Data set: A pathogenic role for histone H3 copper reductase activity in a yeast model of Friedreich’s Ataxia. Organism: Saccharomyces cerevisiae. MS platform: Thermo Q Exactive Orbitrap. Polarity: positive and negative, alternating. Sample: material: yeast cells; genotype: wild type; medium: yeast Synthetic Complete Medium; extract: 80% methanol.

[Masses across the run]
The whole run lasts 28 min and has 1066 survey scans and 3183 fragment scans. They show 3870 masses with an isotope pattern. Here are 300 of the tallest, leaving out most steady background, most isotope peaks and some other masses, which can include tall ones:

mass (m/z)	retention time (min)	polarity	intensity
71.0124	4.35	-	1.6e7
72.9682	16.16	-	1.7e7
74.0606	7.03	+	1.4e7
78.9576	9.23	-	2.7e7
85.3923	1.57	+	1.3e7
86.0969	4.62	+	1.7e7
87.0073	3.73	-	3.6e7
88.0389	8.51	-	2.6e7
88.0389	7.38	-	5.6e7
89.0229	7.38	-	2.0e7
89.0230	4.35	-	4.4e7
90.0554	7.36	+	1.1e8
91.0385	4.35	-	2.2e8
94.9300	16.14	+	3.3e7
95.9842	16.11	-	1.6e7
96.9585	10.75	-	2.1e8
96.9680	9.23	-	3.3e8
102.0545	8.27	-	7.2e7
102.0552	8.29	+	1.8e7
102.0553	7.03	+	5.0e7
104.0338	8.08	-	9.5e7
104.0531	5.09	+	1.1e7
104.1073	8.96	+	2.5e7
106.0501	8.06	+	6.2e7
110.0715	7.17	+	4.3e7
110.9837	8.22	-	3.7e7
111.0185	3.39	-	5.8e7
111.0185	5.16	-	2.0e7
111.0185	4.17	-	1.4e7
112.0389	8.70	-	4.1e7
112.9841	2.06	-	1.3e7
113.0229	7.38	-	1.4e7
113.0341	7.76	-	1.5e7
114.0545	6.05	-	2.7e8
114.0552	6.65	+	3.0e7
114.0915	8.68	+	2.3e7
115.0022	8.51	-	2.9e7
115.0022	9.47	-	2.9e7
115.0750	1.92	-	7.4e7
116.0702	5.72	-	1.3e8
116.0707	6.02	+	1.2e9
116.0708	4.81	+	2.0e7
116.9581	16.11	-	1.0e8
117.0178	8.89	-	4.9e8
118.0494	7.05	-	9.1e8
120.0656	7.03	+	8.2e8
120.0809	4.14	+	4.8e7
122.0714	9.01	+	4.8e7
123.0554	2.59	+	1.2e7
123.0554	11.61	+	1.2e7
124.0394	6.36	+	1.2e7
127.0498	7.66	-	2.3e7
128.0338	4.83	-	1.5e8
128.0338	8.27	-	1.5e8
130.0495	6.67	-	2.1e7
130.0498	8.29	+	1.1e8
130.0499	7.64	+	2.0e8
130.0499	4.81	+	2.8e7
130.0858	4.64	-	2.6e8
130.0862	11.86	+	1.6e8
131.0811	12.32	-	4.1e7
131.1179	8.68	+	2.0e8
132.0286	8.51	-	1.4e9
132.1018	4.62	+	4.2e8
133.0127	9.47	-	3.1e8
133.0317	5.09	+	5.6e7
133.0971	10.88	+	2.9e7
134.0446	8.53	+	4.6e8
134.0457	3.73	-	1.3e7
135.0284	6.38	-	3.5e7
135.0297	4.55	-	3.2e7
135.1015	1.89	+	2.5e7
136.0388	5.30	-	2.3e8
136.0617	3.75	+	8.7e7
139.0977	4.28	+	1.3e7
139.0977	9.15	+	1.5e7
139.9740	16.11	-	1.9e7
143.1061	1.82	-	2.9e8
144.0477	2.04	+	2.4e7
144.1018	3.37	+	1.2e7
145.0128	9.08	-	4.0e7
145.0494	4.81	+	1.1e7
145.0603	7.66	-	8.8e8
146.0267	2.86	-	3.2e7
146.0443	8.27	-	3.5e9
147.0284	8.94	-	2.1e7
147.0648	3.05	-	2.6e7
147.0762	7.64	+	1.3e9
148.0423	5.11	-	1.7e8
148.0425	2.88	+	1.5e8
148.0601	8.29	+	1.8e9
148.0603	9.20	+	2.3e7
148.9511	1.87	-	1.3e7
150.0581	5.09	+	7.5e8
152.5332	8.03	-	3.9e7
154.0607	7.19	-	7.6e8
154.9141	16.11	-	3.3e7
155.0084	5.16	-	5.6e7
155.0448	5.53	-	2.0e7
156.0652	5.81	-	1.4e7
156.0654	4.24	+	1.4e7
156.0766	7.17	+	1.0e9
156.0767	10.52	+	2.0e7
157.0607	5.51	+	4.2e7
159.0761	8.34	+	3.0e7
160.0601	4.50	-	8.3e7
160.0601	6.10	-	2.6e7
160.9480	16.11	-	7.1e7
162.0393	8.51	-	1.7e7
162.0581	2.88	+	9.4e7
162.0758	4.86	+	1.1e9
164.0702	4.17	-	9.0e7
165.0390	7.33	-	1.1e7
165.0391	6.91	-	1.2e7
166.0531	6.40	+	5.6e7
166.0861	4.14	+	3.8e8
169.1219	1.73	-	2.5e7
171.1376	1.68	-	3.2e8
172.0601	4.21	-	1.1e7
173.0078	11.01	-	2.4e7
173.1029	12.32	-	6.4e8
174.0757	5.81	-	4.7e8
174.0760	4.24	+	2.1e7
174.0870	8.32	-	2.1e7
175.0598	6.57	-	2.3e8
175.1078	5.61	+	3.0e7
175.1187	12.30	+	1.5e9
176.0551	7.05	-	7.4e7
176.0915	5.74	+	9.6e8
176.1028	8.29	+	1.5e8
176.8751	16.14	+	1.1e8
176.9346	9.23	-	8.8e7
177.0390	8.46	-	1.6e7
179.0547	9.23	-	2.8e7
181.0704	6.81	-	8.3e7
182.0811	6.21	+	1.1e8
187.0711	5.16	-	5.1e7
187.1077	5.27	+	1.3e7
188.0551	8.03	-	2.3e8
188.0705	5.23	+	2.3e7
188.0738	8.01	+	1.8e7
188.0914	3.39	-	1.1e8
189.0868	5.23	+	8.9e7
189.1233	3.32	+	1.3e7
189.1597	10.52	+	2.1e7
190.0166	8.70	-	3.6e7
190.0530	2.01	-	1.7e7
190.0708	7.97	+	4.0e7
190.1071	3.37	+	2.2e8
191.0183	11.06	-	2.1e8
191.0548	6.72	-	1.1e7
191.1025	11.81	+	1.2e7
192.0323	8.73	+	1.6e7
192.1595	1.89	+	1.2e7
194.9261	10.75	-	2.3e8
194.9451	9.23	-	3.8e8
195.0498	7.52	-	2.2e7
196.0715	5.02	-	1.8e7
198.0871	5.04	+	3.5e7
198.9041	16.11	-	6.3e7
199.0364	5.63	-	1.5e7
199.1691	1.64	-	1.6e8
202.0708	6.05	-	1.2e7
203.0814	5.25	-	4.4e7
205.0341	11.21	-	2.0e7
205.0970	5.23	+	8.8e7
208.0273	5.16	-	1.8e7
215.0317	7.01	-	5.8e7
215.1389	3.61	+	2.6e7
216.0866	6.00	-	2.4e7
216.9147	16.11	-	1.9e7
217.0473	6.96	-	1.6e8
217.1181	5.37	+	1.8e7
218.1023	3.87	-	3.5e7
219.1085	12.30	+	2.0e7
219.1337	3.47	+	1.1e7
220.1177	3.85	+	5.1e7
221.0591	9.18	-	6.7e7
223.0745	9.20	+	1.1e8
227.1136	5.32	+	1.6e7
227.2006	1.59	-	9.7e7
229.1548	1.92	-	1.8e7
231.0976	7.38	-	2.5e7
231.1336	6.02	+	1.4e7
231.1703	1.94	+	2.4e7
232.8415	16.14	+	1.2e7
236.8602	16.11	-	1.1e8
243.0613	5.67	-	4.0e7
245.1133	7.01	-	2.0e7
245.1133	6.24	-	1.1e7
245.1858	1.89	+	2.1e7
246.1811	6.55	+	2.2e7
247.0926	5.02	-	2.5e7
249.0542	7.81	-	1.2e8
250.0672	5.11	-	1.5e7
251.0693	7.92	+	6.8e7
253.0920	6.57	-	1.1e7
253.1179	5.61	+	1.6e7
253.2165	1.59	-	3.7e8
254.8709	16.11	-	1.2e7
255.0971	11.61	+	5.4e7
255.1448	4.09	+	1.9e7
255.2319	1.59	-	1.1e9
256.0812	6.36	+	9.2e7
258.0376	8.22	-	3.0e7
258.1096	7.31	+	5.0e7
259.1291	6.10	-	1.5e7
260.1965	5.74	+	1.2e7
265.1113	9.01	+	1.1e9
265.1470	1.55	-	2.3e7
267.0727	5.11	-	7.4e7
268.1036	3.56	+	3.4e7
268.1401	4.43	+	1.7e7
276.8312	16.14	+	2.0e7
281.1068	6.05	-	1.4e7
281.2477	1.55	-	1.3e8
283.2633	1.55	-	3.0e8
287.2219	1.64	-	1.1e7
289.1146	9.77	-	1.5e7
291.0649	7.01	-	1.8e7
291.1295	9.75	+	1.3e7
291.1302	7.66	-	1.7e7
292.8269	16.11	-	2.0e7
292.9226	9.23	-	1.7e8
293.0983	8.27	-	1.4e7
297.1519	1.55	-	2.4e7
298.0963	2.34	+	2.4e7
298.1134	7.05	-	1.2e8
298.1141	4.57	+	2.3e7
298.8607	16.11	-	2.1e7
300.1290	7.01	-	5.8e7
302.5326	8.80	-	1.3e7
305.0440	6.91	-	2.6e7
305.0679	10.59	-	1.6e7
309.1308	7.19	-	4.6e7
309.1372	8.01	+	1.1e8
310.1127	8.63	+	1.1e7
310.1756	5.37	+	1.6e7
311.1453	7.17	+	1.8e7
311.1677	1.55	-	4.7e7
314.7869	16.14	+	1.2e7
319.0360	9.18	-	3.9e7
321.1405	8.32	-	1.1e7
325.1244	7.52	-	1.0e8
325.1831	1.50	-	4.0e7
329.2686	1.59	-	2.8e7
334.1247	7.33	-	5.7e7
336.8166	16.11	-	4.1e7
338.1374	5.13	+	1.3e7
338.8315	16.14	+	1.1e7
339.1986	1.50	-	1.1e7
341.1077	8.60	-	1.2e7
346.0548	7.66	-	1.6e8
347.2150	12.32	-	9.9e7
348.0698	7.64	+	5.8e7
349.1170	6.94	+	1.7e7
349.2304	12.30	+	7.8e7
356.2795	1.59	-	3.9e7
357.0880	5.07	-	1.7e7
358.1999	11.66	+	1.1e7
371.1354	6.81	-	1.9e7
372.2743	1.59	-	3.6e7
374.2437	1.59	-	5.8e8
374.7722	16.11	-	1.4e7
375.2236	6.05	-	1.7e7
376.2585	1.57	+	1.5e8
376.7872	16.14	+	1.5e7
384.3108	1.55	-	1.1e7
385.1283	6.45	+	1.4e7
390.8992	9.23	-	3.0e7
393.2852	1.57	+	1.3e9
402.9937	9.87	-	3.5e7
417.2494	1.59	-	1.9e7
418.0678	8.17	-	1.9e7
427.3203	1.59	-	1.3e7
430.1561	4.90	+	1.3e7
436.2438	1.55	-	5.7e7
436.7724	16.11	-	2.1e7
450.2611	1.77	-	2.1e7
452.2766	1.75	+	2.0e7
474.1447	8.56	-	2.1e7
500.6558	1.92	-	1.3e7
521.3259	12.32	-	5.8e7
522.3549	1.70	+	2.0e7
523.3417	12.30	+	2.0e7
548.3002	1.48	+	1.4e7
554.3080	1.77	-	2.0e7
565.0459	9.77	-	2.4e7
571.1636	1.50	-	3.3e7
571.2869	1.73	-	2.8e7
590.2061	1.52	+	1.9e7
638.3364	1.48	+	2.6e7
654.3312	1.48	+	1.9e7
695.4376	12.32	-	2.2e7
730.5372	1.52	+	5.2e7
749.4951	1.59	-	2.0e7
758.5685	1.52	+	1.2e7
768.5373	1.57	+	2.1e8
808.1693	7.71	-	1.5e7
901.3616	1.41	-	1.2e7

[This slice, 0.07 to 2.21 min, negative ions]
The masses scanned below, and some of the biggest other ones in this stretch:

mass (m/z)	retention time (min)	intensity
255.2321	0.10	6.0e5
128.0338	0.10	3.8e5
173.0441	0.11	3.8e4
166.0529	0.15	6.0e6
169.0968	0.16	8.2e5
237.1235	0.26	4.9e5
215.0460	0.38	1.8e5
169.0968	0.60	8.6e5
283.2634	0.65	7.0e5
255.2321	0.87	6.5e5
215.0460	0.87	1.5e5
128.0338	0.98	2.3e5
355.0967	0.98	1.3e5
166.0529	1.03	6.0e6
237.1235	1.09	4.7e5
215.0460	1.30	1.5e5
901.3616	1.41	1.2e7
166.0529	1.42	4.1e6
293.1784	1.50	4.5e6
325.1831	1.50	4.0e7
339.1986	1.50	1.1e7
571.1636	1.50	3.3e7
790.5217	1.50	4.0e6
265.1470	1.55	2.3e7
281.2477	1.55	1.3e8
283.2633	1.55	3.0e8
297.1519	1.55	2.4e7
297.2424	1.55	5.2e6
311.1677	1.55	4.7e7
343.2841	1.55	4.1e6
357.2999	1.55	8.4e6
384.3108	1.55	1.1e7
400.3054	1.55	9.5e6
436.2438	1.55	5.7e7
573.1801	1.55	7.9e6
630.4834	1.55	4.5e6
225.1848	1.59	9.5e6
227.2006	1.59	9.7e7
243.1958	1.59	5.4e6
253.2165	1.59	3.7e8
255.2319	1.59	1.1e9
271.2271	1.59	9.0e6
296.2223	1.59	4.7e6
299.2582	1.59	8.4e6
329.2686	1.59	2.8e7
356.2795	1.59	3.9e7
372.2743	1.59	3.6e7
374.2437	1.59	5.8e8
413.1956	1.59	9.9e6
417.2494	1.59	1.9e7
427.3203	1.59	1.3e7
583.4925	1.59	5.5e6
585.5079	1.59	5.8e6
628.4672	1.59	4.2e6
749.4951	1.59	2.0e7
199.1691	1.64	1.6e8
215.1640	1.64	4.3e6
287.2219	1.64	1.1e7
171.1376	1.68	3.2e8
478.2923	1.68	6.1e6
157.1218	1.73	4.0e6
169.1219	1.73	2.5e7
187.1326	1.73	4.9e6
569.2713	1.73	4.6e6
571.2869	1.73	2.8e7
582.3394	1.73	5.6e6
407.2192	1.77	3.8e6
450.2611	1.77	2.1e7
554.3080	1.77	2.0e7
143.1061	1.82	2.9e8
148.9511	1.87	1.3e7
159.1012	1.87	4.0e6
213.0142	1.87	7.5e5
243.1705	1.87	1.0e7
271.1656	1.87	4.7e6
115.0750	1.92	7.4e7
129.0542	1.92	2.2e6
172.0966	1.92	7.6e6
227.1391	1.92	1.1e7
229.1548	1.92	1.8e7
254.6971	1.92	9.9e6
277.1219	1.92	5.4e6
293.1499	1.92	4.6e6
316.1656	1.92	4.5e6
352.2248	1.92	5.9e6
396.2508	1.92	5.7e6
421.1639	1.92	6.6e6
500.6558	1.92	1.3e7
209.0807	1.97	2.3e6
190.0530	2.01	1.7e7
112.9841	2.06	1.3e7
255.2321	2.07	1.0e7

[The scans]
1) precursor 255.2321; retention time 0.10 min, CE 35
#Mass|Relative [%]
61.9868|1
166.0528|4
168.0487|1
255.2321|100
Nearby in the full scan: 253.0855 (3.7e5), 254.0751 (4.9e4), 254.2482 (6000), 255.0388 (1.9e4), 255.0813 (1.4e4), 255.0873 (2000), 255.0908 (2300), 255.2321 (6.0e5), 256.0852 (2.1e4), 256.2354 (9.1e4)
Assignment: Ion formula probably C16H31O2-. A better scan would help confirm this.

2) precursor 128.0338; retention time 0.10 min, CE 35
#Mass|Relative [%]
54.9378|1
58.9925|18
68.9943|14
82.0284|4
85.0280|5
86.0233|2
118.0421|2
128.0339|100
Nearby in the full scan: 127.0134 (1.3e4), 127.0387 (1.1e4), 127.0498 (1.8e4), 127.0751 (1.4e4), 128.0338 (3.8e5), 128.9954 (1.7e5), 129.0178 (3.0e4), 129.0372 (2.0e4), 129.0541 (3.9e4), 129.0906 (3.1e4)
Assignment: Precursor loses HNCO to 85.0280, CH2O2 to 82.0284. No formula scored well. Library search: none.

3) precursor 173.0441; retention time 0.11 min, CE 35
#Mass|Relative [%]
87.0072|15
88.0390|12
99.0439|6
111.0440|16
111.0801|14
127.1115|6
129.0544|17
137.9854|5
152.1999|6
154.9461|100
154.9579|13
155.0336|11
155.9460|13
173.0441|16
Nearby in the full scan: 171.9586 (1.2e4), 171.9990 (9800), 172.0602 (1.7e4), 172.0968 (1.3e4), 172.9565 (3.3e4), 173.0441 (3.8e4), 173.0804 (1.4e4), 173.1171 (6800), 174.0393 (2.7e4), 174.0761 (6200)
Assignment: Ion formula probably C7H9O5-. The call may need more than this one scan. Much of the strong signal is not assigned to this ion. The spectrum may be mixed.

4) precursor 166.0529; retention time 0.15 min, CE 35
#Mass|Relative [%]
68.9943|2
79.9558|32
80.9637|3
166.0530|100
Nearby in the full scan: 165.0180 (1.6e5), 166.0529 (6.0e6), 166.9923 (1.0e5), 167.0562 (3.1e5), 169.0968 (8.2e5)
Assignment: Likely inorganic or metal-containing ion. A better scan would help confirm this.

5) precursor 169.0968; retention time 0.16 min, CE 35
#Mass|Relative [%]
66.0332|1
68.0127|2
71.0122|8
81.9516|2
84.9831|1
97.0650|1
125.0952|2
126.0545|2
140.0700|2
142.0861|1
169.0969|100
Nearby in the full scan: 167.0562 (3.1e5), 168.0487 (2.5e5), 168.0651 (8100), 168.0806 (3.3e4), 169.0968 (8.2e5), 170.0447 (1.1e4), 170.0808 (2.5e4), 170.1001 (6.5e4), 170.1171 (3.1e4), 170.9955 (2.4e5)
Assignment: Ion formula probably C8H13N2O2-. The call may need more than this one scan.

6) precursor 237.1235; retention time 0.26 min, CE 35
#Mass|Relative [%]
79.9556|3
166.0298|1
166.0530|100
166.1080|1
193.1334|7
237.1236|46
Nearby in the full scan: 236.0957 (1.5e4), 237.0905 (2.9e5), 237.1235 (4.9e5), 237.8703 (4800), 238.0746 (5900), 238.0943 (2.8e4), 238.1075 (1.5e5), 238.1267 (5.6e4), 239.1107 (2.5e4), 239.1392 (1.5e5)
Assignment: Ranked ion formulas (unconfirmed): C12H17N2O3-, score 0.84. If right, neutral C12H18N2O3, [M-H]-. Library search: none.

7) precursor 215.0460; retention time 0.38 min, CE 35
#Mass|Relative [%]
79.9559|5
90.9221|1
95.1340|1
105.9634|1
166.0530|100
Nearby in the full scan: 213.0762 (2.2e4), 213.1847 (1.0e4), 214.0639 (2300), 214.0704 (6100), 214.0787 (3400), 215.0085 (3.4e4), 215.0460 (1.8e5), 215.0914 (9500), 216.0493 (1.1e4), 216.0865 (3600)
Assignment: Ranked ion formulas (unconfirmed): C11H7N2O3-, score 0.68. If right, neutral C11H8N2O3, [M-H]-. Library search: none.

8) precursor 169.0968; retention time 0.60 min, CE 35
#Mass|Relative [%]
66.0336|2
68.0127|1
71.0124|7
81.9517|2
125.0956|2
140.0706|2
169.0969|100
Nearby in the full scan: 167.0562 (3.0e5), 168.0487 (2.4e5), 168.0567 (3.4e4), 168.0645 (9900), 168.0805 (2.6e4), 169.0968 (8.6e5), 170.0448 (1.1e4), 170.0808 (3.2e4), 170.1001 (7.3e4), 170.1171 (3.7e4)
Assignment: Ion formula probably C8H13N2O2-. The call may need more than this one scan.

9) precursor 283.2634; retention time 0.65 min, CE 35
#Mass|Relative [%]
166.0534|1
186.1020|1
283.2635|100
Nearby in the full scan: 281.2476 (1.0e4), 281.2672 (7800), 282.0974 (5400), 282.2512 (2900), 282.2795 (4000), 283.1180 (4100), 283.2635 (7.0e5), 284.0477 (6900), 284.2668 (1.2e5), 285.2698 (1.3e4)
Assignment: Ion formula C18H35O2-; adduct and structure open. A better scan would help confirm this.

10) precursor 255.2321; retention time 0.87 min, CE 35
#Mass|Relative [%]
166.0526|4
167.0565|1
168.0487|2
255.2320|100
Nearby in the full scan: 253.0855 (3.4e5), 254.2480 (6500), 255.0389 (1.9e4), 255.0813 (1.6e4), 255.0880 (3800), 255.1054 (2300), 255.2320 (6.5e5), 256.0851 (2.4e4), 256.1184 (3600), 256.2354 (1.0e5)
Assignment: C16H31O2-; most likely C16H32O2 as [M-H]-. No structure assigned.

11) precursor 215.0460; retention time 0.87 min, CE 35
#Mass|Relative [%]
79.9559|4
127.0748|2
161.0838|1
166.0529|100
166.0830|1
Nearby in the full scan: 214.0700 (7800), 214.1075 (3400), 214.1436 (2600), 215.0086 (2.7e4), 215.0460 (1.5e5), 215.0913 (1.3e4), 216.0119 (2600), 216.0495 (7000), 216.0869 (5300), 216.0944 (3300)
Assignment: Ranked ion formulas (unconfirmed): C11H7N2O3-, score 0.66. If right, neutral C11H8N2O3, [M-H]-. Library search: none.

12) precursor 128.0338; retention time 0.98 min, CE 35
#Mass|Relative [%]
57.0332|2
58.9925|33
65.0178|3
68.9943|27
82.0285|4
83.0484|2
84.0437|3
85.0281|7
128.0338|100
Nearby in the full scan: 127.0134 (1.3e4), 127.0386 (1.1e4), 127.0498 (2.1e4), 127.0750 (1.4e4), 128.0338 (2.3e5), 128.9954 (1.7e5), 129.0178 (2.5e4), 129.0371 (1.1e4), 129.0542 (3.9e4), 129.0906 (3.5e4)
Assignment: Precursor loses HNCO to 85.0281, CO2 to 84.0437, CH2O2 to 82.0285. No formula scored well. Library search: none.

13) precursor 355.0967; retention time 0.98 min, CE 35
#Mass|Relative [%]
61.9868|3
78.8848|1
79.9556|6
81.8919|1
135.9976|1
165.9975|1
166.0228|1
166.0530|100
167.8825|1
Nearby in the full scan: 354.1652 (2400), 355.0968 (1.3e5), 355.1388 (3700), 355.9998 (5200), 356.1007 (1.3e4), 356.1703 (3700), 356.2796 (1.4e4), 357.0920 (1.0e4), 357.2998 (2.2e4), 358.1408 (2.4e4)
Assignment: Ranked ion formulas (unconfirmed): C15H19N2O6S-, score 0.36. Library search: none.

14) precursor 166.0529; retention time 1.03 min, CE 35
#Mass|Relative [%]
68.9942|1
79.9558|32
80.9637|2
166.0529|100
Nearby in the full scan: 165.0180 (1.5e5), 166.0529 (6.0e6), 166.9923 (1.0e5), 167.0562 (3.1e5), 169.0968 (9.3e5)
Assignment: Likely inorganic or metal-containing ion. A better scan would help confirm this.

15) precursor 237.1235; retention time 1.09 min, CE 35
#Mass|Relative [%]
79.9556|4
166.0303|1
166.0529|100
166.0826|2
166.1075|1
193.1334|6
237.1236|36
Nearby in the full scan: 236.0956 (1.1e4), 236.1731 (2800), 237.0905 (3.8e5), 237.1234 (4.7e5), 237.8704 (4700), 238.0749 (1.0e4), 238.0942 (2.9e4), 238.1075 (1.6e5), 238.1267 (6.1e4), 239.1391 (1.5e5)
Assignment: Ranked ion formulas (unconfirmed): C12H17N2O3-, score 0.89. If right, neutral C12H18N2O3, [M-H]-. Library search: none.

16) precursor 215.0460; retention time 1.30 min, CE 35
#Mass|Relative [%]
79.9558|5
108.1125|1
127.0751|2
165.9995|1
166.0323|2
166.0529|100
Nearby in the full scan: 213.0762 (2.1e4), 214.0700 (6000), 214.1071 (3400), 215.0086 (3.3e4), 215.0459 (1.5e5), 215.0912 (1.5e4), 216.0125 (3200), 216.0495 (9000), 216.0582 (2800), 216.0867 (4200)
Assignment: Ranked ion formulas (unconfirmed): C11H7N2O3-, score 0.56. If right, neutral C11H8N2O3, [M-H]-. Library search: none.

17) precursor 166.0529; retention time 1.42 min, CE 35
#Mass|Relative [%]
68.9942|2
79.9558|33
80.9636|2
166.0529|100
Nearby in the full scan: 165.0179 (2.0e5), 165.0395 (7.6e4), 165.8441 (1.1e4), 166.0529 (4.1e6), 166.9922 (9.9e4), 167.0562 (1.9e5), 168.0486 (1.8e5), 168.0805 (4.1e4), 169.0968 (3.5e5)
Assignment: Likely inorganic or metal-containing ion. A better scan would help confirm this.

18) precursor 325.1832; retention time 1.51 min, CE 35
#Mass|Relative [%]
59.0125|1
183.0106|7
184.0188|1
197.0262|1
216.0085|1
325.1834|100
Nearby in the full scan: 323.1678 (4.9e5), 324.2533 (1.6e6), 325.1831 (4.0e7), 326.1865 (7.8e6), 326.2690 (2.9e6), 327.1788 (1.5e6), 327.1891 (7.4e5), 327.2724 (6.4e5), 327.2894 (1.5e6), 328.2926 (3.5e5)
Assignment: Tentatively 4-dodecan-6-ylbenzenesulfonic acid, CCCCCCC(CCCCC)c1ccc(S(=O)(=O)O)cc1 or a related isomer (C18H30O3S, [M-H]-). Class: Benzene and substituted derivatives.
Peak formulas, by exact mass:
  183.0106: C8H7O3S-
  184.0188: C8H8O3S-•
  197.0262: C9H9O3S-
  325.1834: precursor

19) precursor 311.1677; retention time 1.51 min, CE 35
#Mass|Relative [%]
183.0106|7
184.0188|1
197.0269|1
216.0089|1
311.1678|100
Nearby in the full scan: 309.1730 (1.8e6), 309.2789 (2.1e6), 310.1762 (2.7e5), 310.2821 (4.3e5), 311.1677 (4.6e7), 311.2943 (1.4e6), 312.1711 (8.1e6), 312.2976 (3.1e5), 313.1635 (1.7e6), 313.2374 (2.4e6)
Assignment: C17H27O3S-; most likely C17H28O3S as [M-H]-. No structure assigned. Class: Benzene and substituted derivatives.
Possible structures for C17H28O3S [M-H]- (probability):
  4-undecan-3-ylbenzenesulfonic acid, CCCCCCCCC(CC)c1ccc(S(=O)(=O)O)cc1, p=13%
  4-undecan-6-ylbenzenesulfonic acid, CCCCCC(CCCCC)c1ccc(S(=O)(=O)O)cc1, p=11%
  C11-LAS, CCCCCCC(CCCC)c1ccc(S(=O)(=O)O)cc1, p=7%
  4-undecan-2-ylbenzenesulfonic acid, CCCCCCCCCC(C)c1ccc(S(=O)(=O)O)cc1, p=7%
  not listed, p=62%
Peak formulas, by exact mass:
  183.0106: C8H7O3S-
  184.0188: C8H8O3S-•
  197.0269: C9H9O3S-
  311.1678: precursor

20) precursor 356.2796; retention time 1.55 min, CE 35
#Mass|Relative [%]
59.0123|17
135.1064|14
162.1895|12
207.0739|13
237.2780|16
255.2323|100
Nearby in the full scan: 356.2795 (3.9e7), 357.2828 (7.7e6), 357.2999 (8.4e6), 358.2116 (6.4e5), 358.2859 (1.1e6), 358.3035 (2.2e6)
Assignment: Ion formula probably C20H38NO4-.
Peak formulas, by exact mass:
  135.1064: C9H13N-•
  255.2323: C16H31O2-

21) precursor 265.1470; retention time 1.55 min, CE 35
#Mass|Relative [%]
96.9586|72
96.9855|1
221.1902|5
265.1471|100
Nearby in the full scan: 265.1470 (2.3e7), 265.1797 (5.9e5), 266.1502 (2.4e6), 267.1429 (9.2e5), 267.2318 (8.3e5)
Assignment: C12H25O4S-; most likely C12H26O4S as [M-H]-. No structure assigned.

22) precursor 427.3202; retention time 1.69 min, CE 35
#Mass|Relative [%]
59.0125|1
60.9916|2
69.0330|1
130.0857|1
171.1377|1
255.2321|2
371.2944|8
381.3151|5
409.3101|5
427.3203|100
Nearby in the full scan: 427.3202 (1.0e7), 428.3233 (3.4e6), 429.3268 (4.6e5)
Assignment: Ion formula C28H43O3-; adduct and structure open.
Peak formulas, by exact mass:
  171.1377: C10H19O2-
  255.2321: C16H31O2-
  371.2944: C25H39O2- (loss of C3H4O)
  381.3151: C27H41O- (loss of CH2O2)
  409.3101: C28H41O2- (loss of H2O)
  427.3203: precursor

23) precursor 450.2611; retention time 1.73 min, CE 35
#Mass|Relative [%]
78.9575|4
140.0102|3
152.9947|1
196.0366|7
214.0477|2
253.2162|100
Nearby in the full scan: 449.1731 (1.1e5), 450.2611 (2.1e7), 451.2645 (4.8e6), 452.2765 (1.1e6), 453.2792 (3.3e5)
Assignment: lysophosphatidylethanolamine; LPE 16:1; C21H42NO7P; [M-H]-.
Peak formulas, by exact mass:
  196.0366: C5H11NO5P-
  253.2162: C16H29O2-

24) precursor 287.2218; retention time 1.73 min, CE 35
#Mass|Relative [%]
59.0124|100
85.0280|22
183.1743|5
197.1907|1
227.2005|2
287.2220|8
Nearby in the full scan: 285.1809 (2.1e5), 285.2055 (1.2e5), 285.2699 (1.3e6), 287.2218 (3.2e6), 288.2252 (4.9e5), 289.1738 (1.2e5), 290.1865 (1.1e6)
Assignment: Ion formula C16H31O4-; adduct and structure open.

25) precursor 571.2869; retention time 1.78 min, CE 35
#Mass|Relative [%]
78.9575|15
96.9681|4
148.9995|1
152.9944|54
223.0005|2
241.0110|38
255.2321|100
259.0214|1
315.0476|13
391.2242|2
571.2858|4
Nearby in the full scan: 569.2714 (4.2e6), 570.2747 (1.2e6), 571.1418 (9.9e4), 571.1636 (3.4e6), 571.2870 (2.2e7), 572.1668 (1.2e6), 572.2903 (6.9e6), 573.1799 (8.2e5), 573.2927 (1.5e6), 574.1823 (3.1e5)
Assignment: [M-H]- of LPI 16:0, C25H49O12P (rule-based lipid annotation).
Peak formulas, by exact mass:
  241.0110: C6H10O8P-
  255.2321: C16H31O2-
  315.0476: C9H16O10P-
  571.2858: precursor

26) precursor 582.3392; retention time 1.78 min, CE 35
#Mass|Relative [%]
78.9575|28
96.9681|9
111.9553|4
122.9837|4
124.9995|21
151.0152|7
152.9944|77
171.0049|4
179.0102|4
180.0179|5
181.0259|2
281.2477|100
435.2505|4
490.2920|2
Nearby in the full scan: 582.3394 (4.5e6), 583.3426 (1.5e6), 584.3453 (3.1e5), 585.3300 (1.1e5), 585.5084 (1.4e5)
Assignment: Ranked ion formulas (unconfirmed): C29H48N3O9-, score 0.10. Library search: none.

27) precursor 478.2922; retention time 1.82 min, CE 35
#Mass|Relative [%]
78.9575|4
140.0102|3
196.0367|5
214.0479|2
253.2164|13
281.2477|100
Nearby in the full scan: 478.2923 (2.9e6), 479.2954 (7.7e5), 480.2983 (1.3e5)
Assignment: Lipid: LPE 18:1 (C23H46NO7P, [M-H]-).
Peak formulas, by exact mass:
  196.0367: C5H11NO5P-
  253.2164: C16H29O2-
  281.2477: C18H33O2-

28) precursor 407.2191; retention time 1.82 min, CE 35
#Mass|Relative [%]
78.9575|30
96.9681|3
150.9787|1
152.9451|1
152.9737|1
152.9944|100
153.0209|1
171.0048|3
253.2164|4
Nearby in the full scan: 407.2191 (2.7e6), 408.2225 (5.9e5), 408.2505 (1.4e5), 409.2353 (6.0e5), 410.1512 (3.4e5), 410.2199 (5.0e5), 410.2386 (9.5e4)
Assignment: Ion formula probably C19H36O7P-. The call may need more than this one scan.

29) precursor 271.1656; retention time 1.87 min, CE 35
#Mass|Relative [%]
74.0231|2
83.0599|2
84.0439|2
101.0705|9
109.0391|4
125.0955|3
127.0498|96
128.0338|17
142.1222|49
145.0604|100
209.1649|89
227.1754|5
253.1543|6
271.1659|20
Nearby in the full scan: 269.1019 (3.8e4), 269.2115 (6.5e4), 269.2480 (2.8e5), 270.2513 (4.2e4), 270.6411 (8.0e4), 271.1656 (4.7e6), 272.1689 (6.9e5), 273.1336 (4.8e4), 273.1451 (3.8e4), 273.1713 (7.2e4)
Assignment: Ion formula C13H23N2O4-; adduct and structure open.

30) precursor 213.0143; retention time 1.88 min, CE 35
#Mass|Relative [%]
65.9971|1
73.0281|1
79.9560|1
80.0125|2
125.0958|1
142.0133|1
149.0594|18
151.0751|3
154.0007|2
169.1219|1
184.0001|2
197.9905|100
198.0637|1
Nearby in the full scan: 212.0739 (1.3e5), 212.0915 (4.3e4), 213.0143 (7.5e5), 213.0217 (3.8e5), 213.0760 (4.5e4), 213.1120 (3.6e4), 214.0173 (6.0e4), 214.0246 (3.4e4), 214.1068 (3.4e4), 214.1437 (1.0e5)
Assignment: Ranked ion formulas (unconfirmed): C7H5N2O6-, score 0.87. If right, neutral C7H6N2O6, [M-H]-. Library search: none.

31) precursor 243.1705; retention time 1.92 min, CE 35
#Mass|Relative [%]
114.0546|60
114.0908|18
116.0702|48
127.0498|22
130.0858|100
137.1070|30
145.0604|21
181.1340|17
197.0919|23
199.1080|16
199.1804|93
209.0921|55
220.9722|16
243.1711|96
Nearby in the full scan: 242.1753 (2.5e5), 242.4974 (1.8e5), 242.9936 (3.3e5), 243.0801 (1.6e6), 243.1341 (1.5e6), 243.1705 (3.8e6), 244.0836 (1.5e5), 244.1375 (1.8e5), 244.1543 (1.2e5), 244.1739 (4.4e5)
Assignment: C12H23N2O3-; most likely C12H24N2O3 as [M-H]-. No structure assigned. The spectrum may be mixed.

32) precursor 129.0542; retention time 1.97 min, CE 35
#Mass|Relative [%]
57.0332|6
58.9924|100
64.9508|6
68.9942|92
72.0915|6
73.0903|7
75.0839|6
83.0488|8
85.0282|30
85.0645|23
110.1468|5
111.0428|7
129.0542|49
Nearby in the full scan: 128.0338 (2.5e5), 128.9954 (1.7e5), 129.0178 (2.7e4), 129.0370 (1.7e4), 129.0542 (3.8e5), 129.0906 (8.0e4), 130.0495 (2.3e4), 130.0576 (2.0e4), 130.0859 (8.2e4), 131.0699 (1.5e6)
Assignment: Ion formula probably C6H9O3-.

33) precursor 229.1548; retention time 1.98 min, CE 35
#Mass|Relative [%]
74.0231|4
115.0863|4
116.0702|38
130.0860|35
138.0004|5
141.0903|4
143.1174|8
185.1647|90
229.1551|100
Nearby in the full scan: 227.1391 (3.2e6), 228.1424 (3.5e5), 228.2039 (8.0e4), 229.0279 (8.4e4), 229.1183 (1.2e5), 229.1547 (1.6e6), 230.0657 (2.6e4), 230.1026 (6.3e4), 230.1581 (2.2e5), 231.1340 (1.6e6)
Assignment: C11H21N2O3-; most likely C11H22N2O3 as [M-H]-. No structure assigned. Class: Carboxylic acids and derivatives.
Possible structures for C11H22N2O3 [M-H]- (probability):
  Valylleucine, CC(C)CC(NC(=O)C(N)C(C)C)C(=O)O, p=24%
  ValylIsoleucine, CCC(C)C(NC(=O)C(N)C(C)C)C(=O)O, p=15%
  Leucylvaline, CC(C)CC(N)C(=O)NC(C(=O)O)C(C)C, p=3%
  not listed, p=58%
Peak formulas, by exact mass:
  115.0863: C5H11N2O-
  130.0860: C6H12NO2- (loss of C5H9NO)
  185.1647: C10H21N2O- (loss of CO2)
  229.1551: precursor

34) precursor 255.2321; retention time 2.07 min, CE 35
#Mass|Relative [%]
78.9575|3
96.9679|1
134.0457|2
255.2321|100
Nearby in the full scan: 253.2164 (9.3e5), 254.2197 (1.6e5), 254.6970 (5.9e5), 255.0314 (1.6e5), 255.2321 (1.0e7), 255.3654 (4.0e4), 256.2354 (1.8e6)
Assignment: Ion formula C16H31O2-; adduct and structure open.

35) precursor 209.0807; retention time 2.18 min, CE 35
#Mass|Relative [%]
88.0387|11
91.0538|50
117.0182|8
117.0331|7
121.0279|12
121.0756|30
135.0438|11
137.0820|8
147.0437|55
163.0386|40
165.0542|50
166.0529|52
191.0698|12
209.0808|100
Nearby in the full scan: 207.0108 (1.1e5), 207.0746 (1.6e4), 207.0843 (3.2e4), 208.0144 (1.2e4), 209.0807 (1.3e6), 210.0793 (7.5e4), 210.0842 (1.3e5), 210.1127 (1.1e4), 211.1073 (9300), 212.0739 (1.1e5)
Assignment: Precursor loses H2O to 191.0698, C2H6O to 163.0386. No formula scored well. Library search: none.

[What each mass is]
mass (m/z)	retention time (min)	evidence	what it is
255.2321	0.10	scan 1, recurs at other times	tentatively C16H31O2- (perhaps background, or a peak's tail)
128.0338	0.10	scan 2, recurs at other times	unlabelled (perhaps background, or a peak's tail)
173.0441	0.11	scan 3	tentatively C7H9O5- (the spectrum may be mixed)
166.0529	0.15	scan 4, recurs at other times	probably an inorganic or metal-containing ion (perhaps background, or a peak's tail)
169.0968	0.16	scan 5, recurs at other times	tentatively C8H13N2O2- (perhaps background, or a peak's tail)
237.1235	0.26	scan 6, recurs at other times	unlabelled (perhaps background, or a peak's tail)
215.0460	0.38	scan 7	unlabelled
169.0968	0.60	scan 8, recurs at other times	tentatively C8H13N2O2- (perhaps background, or a peak's tail)
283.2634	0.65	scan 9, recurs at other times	probably C18H35O2- (perhaps background, or a peak's tail)
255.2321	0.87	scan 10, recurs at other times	probably C16H32O2 [M-H]- (perhaps background, or a peak's tail)
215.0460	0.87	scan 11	unlabelled
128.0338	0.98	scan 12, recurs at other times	unlabelled (perhaps background, or a peak's tail)
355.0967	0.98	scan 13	unlabelled
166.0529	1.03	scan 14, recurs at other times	probably an inorganic or metal-containing ion (perhaps background, or a peak's tail)
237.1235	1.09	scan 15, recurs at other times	unlabelled (perhaps background, or a peak's tail)
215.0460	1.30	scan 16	unlabelled
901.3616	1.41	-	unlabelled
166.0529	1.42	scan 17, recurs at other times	probably an inorganic or metal-containing ion (perhaps background, or a peak's tail)
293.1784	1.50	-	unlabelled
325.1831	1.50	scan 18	tentatively 4-dodecan-6-ylbenzenesulfonic acid or an isomer, C18H30O3S [M-H]-, usually a lab contaminant
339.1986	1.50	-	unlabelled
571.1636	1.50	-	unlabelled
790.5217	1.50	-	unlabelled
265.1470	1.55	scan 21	probably C12H26O4S [M-H]-
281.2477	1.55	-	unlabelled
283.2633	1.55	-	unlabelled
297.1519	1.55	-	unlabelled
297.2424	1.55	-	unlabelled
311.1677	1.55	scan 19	probably C17H28O3S [M-H]-
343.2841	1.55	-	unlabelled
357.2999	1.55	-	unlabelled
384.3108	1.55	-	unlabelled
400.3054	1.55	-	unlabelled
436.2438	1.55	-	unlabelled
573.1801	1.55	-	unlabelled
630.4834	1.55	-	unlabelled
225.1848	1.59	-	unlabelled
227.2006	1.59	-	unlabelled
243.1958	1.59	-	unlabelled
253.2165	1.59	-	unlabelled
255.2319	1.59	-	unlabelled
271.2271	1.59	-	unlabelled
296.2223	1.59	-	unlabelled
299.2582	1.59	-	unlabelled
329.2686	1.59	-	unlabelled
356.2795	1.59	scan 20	tentatively C20H38NO4-
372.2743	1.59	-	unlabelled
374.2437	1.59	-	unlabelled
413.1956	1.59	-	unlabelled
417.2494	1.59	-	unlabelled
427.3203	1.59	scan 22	C28H43O3-
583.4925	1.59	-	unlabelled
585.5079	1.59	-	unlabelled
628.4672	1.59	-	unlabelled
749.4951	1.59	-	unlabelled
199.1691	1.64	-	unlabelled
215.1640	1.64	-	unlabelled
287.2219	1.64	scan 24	probably C16H31O4-
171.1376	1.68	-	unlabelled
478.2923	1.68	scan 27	LPE 18:1, C23H46NO7P [M-H]-
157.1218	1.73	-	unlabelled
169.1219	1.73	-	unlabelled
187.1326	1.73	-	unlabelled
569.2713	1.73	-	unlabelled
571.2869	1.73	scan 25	LPI 16:0, C25H49O12P [M-H]-
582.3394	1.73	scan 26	unlabelled
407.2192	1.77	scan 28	tentatively C19H36O7P-
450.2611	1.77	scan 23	LPE 16:1, C21H42NO7P [M-H]-
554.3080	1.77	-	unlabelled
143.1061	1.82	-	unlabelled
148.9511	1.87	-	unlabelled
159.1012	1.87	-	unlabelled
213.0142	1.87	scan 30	unlabelled
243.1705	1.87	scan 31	probably C12H24N2O3 [M-H]- (the spectrum may be mixed)
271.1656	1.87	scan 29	probably C13H23N2O4-
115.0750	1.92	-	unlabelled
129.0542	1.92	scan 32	tentatively C6H9O3-
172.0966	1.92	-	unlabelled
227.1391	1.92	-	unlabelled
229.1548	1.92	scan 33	probably C11H22N2O3 [M-H]-
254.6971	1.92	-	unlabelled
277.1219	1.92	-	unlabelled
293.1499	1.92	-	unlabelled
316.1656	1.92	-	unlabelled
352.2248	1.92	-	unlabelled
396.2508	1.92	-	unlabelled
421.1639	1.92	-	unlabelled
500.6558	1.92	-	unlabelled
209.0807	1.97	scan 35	unlabelled
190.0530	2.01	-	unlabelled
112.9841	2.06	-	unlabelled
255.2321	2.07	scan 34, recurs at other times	probably C16H31O2- (perhaps background, or a peak's tail)